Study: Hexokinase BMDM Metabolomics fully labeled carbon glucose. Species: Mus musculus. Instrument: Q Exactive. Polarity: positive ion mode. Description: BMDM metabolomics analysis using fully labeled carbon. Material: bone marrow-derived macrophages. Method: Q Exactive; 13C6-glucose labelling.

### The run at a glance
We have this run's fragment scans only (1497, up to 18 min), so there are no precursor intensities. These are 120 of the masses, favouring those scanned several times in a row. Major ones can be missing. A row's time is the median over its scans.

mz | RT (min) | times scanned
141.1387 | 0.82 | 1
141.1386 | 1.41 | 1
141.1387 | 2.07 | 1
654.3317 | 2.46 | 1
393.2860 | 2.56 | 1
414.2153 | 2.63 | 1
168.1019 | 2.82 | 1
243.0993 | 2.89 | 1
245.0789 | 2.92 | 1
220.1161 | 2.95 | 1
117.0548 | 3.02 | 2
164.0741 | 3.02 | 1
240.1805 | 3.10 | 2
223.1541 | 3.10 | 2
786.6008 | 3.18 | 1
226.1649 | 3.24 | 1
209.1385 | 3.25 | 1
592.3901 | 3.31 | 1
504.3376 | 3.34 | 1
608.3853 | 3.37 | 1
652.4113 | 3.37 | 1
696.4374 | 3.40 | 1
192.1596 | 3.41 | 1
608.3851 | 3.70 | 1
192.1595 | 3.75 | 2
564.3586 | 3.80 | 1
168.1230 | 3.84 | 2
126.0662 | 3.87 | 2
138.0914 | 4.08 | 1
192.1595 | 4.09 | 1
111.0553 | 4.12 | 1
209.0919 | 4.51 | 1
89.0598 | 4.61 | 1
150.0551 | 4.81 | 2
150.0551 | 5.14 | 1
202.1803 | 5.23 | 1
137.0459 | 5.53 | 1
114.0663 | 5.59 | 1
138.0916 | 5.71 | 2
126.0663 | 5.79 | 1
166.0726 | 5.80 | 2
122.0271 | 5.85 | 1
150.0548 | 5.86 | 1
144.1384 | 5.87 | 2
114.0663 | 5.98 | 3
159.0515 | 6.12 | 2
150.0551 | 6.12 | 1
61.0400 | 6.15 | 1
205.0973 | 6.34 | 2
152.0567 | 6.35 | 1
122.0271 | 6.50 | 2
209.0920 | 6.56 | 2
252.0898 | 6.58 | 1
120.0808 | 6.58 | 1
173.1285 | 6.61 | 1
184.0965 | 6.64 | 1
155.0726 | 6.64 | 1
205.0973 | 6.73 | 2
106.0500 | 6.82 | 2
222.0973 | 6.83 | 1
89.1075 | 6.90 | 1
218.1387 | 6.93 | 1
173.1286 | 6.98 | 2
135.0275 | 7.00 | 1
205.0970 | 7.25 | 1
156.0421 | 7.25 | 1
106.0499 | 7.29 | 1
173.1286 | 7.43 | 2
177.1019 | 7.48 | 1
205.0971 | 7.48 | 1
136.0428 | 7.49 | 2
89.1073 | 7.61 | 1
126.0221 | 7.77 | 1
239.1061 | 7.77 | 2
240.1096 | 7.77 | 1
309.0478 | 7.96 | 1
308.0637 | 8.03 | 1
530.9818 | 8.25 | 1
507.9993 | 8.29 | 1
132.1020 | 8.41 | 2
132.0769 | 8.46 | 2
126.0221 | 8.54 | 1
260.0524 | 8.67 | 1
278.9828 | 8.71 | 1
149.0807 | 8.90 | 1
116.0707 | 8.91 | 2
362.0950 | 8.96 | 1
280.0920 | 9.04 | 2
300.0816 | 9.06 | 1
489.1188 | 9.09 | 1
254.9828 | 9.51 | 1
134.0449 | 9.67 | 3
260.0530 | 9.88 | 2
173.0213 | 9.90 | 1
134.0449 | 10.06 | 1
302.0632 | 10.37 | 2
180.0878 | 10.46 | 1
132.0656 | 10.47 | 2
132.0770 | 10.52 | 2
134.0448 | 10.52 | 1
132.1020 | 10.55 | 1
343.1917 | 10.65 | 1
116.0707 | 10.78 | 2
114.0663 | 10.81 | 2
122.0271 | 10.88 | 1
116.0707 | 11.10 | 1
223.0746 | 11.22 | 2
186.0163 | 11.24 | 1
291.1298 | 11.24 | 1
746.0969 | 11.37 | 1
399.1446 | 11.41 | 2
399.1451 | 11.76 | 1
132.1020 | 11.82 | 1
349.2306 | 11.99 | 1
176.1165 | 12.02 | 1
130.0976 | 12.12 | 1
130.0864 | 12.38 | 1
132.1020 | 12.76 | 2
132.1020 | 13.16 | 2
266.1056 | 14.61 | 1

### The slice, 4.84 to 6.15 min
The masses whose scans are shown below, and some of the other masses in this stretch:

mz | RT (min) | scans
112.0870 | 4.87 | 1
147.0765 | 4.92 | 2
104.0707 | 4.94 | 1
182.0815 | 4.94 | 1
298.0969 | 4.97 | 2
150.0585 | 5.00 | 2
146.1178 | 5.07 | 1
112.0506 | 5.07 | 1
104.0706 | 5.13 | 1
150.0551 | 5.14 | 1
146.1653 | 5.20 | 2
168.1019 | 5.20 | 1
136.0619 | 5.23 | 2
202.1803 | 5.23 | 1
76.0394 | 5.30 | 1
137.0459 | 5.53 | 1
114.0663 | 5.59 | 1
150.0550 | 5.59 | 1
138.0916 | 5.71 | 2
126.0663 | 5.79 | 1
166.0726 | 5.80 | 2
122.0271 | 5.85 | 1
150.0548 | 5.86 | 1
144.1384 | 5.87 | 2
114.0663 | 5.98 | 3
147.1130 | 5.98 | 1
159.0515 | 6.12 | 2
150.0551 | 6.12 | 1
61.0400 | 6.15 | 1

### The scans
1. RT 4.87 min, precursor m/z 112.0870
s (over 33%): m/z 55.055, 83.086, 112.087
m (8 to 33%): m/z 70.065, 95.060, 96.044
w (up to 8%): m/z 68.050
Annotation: Likely formula C5H9N3 ([M+H]+, ion C5H10N3+).

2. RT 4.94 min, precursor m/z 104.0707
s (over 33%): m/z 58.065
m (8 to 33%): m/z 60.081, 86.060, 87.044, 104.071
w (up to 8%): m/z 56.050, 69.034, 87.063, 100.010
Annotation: Composition C4H10NO2+; not identified further.
Fragment ions:
- 56.050 C3H6N+ (loss of CH4O2)
- 58.065 C3H8N+ (loss of CH2O2)
- 60.081 C3H10N+ (loss of CO2)
- 69.034 C4H5O+ (loss of H2O + NH3)
- 86.060 C4H8NO+ (loss of H2O)
- 87.044 C4H7O2+ (loss of NH3)
- 104.071 C4H10NO2+ (precursor)

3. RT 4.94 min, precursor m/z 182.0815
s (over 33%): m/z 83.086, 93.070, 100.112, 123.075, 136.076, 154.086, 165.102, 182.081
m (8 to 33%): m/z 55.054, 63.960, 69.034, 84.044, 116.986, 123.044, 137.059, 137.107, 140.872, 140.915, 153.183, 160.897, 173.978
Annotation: Composition C9H12NO3+; not identified further.
Fragment ions:
- 55.054 C4H7+
- 69.034 C4H5O+
- 83.086 C6H11+ (loss of C3HNO3)
- 84.044 C4H6NO+ (loss of C5H6O2)
- 93.070 C7H9+ (loss of C2H3NO3)
- 123.044 C7H7O2+ (loss of C2H5NO)
- 136.076 C8H10NO+ (loss of CH2O2)
- 137.059 C8H9O2+ (loss of CH3NO)
- 154.086 C8H12NO2+ (loss of CO)
- 182.081 C9H12NO3+ (precursor)

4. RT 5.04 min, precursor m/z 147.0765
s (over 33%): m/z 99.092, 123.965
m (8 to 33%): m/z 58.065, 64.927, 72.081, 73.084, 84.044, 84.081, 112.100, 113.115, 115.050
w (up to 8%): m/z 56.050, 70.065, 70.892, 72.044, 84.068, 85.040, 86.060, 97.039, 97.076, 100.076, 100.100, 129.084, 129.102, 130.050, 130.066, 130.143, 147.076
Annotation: Likely formula C5H10N2O3 ([M+H]+, ion C5H11N2O3+).

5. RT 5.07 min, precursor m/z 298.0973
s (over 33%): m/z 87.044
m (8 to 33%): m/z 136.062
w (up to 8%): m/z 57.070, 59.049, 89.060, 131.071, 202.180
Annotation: Tentatively 5'-methylthioadenosine, CSCC1OC(n2cnc3c(N)ncnc32)C(O)C1O or a related isomer (C11H15N5O3S, [M+H]+).
Structure candidates for C11H15N5O3S [M+H]+, most likely first:
- 5'-methylthioadenosine, CSCC1OC(n2cnc3c(N)ncnc32)C(O)C1O: 0.38
- none of these: 0.62
Fragment ions:
- 59.049 C3H7O+
- 87.044 C4H7O2+
- 136.062 C5H6N5+

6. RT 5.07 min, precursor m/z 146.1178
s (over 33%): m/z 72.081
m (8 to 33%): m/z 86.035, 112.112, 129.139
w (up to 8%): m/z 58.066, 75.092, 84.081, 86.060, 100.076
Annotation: Composition C7H16NO2+; not identified further. Class: Carboxylic acids and derivatives.
Fragment ions:
- 58.066 C3H8N+ (loss of C4H8O2)
- 72.081 C4H10N+ (loss of C3H6O2)
- 84.081 C5H10N+ (loss of C2H6O2)

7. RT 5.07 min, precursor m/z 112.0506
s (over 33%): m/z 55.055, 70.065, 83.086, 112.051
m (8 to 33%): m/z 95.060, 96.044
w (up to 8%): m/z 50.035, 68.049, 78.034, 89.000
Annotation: Likely formula C4H5N3O ([M+H]+, ion C4H6N3O+). Much of the strong signal is not assigned to this ion.

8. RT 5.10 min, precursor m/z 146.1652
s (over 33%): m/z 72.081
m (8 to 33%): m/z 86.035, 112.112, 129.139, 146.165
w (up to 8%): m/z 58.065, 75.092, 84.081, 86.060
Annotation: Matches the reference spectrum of spermidine. Formula C7H19N3, ion [M+H]+, structure NCCCCNCCCN.
Fragment ions:
- 58.065 C3H8N+ (loss of C4H12N2)
- 72.081 C4H10N+ (piece *CCCCN)
- 75.092 C3H11N2+ (loss of C4H9N)
- 129.139 C7H17N2+ (loss of NH3)
- 146.165 C7H20N3+ (precursor)

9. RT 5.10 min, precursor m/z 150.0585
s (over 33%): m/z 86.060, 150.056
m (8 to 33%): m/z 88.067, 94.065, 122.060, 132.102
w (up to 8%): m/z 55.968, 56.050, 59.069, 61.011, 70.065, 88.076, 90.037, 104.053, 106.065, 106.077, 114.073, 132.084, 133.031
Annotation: Tentative composition C5H12NO2S+.
Structure candidates for C5H11NO2S [M+H]+, most likely first:
- Methionine, CSCCC(N)C(=O)O: 0.46
- none of these: 0.54
Fragment ions:
- 56.050 C3H6N+ (loss of C2H6O2S)
- 86.060 C4H8NO+ (loss of CH4OS)
- 88.076 C4H10NO+ (loss of CH2OS)
- 90.037 C3H8NS+ (loss of C2H4O2)
- 104.053 C4H10NS+ (loss of CH2O2)
- 133.031 C5H9O2S+ (loss of NH3)

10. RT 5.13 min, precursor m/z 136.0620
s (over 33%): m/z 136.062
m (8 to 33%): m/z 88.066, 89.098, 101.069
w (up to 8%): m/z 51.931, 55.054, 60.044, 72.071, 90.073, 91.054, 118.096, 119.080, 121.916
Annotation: Tentative composition C5H6N5+. Possibly formed in the source.

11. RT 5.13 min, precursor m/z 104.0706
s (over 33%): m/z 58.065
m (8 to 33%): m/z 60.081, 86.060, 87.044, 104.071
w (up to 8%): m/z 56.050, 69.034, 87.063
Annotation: Composition C4H10NO2+; not identified further.
Fragment ions:
- 56.050 C3H6N+ (loss of CH4O2)
- 58.065 C3H8N+ (loss of CH2O2)
- 60.081 C3H10N+ (loss of CO2)
- 69.034 C4H5O+ (loss of H2O + NH3)
- 86.060 C4H8NO+ (loss of H2O)
- 87.044 C4H7O2+ (loss of NH3)
- 104.071 C4H10NO2+ (precursor)

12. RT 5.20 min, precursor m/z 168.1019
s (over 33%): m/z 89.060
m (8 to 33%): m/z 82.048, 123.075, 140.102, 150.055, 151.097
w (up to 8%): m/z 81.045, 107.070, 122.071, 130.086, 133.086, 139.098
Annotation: Composition C9H14NO2+; not identified further.

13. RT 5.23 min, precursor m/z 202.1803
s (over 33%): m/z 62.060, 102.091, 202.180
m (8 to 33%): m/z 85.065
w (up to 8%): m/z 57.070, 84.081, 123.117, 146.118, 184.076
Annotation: C11H23NO2, seen as [M+H]+. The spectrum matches 4-Hydroxy-1-(2-hydroxyethyl)-2,2,6,6-tetramethylpiperidine, CC1(C)CC(O)CC(C)(C)N1CCO (MSI level 2).
Fragment ions:
- 62.060 C2H8NO+
- 84.081 C5H10N+ tetrahydropyridinium (piperidine type)
- 85.065 C5H9O+
- 102.091 C5H12NO+
- 123.117 C9H15+
- 146.118 C7H16NO2+ (loss of C4H8)
- 202.180 C11H24NO2+ (precursor)

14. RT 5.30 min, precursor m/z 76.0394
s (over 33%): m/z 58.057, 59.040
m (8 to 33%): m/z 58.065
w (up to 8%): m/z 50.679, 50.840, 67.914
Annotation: Composition C2H6NO2+; not identified further. Much of the strong signal is not assigned to this ion.

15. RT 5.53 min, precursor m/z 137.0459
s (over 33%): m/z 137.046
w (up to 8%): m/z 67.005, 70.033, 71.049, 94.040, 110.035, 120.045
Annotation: Likely formula C5H4N4O ([M+H]+, ion C5H5N4O+).
Structure candidates for C5H4N4O [M+H]+, most likely first:
- Allopurinol, Oc1ncnc2n[nH]cc12: 0.47
- 9-hydroxypurine, On1cnc2cncnc21: 0.05
- none of these: 0.48
Fragment ions:
- 67.005 C3HNO+•
- 94.040 C4H4N3+ (loss of HNCO)
- 110.035 C4H4N3O+ (loss of HCN)
- 137.046 C5H5N4O+ (precursor)

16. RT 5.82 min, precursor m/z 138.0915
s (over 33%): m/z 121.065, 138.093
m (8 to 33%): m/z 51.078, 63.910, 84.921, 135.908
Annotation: Composition C8H12NO+; not identified further.
Fragment ions:
- 121.065 C8H9O+ (loss of NH3)
- 138.093 C8H12NO+ (precursor)

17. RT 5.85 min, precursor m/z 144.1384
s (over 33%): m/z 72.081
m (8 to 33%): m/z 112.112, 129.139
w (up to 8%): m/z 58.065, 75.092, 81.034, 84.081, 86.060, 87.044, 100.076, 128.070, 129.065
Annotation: Composition C8H18NO+; not identified further.
Fragment ions:
- 58.065 C3H8N+ (loss of C5H10O)
- 72.081 C4H10N+ (loss of C4H8O)
- 84.081 C5H10N+ (loss of C3H8O)
- 100.076 C5H10NO+ (loss of C3H8)
- 112.112 C7H14N+ (loss of CH4O)

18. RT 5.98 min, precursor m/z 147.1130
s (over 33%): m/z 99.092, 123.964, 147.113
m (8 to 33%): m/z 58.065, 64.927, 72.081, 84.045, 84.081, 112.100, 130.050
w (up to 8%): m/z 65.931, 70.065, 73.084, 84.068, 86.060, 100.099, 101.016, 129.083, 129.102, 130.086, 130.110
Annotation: Composition C6H15N2O2+; not identified further.
Fragment ions:
- 58.065 C3H8N+ (loss of C3H7NO2)
- 70.065 C4H8N+ (loss of C2H7NO2)
- 72.081 C4H10N+ (loss of C2H5NO2)
- 84.045 C4H6NO+
- 84.081 C5H10N+ (loss of CH5NO2)
- 86.060 C4H8NO+ (loss of C2H7NO)
- 99.092 C5H11N2+ (loss of CH4O2)
- 129.102 C6H13N2O+ (loss of H2O)
- 130.086 C6H12NO2+ (loss of NH3)
- 147.113 C6H15N2O2+ (precursor)

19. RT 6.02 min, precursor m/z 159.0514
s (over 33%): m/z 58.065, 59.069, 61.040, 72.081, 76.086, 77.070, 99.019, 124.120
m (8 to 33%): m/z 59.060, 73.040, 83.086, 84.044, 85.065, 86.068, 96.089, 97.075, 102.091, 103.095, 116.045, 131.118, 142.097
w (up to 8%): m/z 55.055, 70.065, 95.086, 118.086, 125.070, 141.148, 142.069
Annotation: Tentative composition C4H7N4O3+.

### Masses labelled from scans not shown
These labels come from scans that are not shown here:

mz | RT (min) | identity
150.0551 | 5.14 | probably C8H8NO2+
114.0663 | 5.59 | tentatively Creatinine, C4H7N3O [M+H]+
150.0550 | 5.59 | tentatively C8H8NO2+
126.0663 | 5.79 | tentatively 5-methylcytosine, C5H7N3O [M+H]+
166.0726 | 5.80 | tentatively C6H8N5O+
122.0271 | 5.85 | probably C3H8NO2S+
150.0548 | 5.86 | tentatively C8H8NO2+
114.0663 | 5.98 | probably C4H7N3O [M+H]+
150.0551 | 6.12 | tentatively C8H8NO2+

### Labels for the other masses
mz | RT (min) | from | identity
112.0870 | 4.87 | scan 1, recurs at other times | probably C5H9N3 [M+H]+ (perhaps background, or a peak's tail)
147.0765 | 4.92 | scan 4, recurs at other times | probably C5H10N2O3 [M+H]+ (perhaps background, or a peak's tail)
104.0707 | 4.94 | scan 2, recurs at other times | C4H10NO2+ (perhaps background, or a peak's tail)
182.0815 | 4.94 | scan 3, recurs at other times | C9H12NO3+ (perhaps background, or a peak's tail)
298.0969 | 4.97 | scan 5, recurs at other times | tentatively 5'-methylthioadenosine or an isomer, C11H15N5O3S [M+H]+ (perhaps background, or a peak's tail)
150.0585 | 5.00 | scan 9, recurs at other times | tentatively C5H12NO2S+ (perhaps background, or a peak's tail)
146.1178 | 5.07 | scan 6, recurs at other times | C7H16NO2+ (perhaps background, or a peak's tail)
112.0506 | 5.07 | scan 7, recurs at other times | probably C4H5N3O [M+H]+ (the spectrum may be mixed) (perhaps background, or a peak's tail)
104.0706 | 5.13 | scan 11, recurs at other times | C4H10NO2+ (perhaps background, or a peak's tail)
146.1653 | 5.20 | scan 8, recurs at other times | putatively spermidine, C7H19N3 [M+H]+ (perhaps background, or a peak's tail)
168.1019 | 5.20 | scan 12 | C9H14NO2+
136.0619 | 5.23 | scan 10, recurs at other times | tentatively C5H6N5+ (perhaps background, or a peak's tail)
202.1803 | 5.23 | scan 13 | putatively 4-Hydroxy-1-(2-hydroxyethyl)-2,2,6,6-tetramethylpiperidine, C11H23NO2 [M+H]+, usually a lab contaminant
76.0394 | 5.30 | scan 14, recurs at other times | probably C2H6NO2+ (the spectrum may be mixed) (perhaps background, or a peak's tail)
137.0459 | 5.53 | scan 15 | probably C5H4N4O [M+H]+
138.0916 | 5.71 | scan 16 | C8H12NO+
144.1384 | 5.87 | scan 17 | C8H18NO+
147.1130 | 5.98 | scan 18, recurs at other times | C6H15N2O2+ (perhaps background, or a peak's tail)
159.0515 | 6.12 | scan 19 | tentatively C4H7N4O3+
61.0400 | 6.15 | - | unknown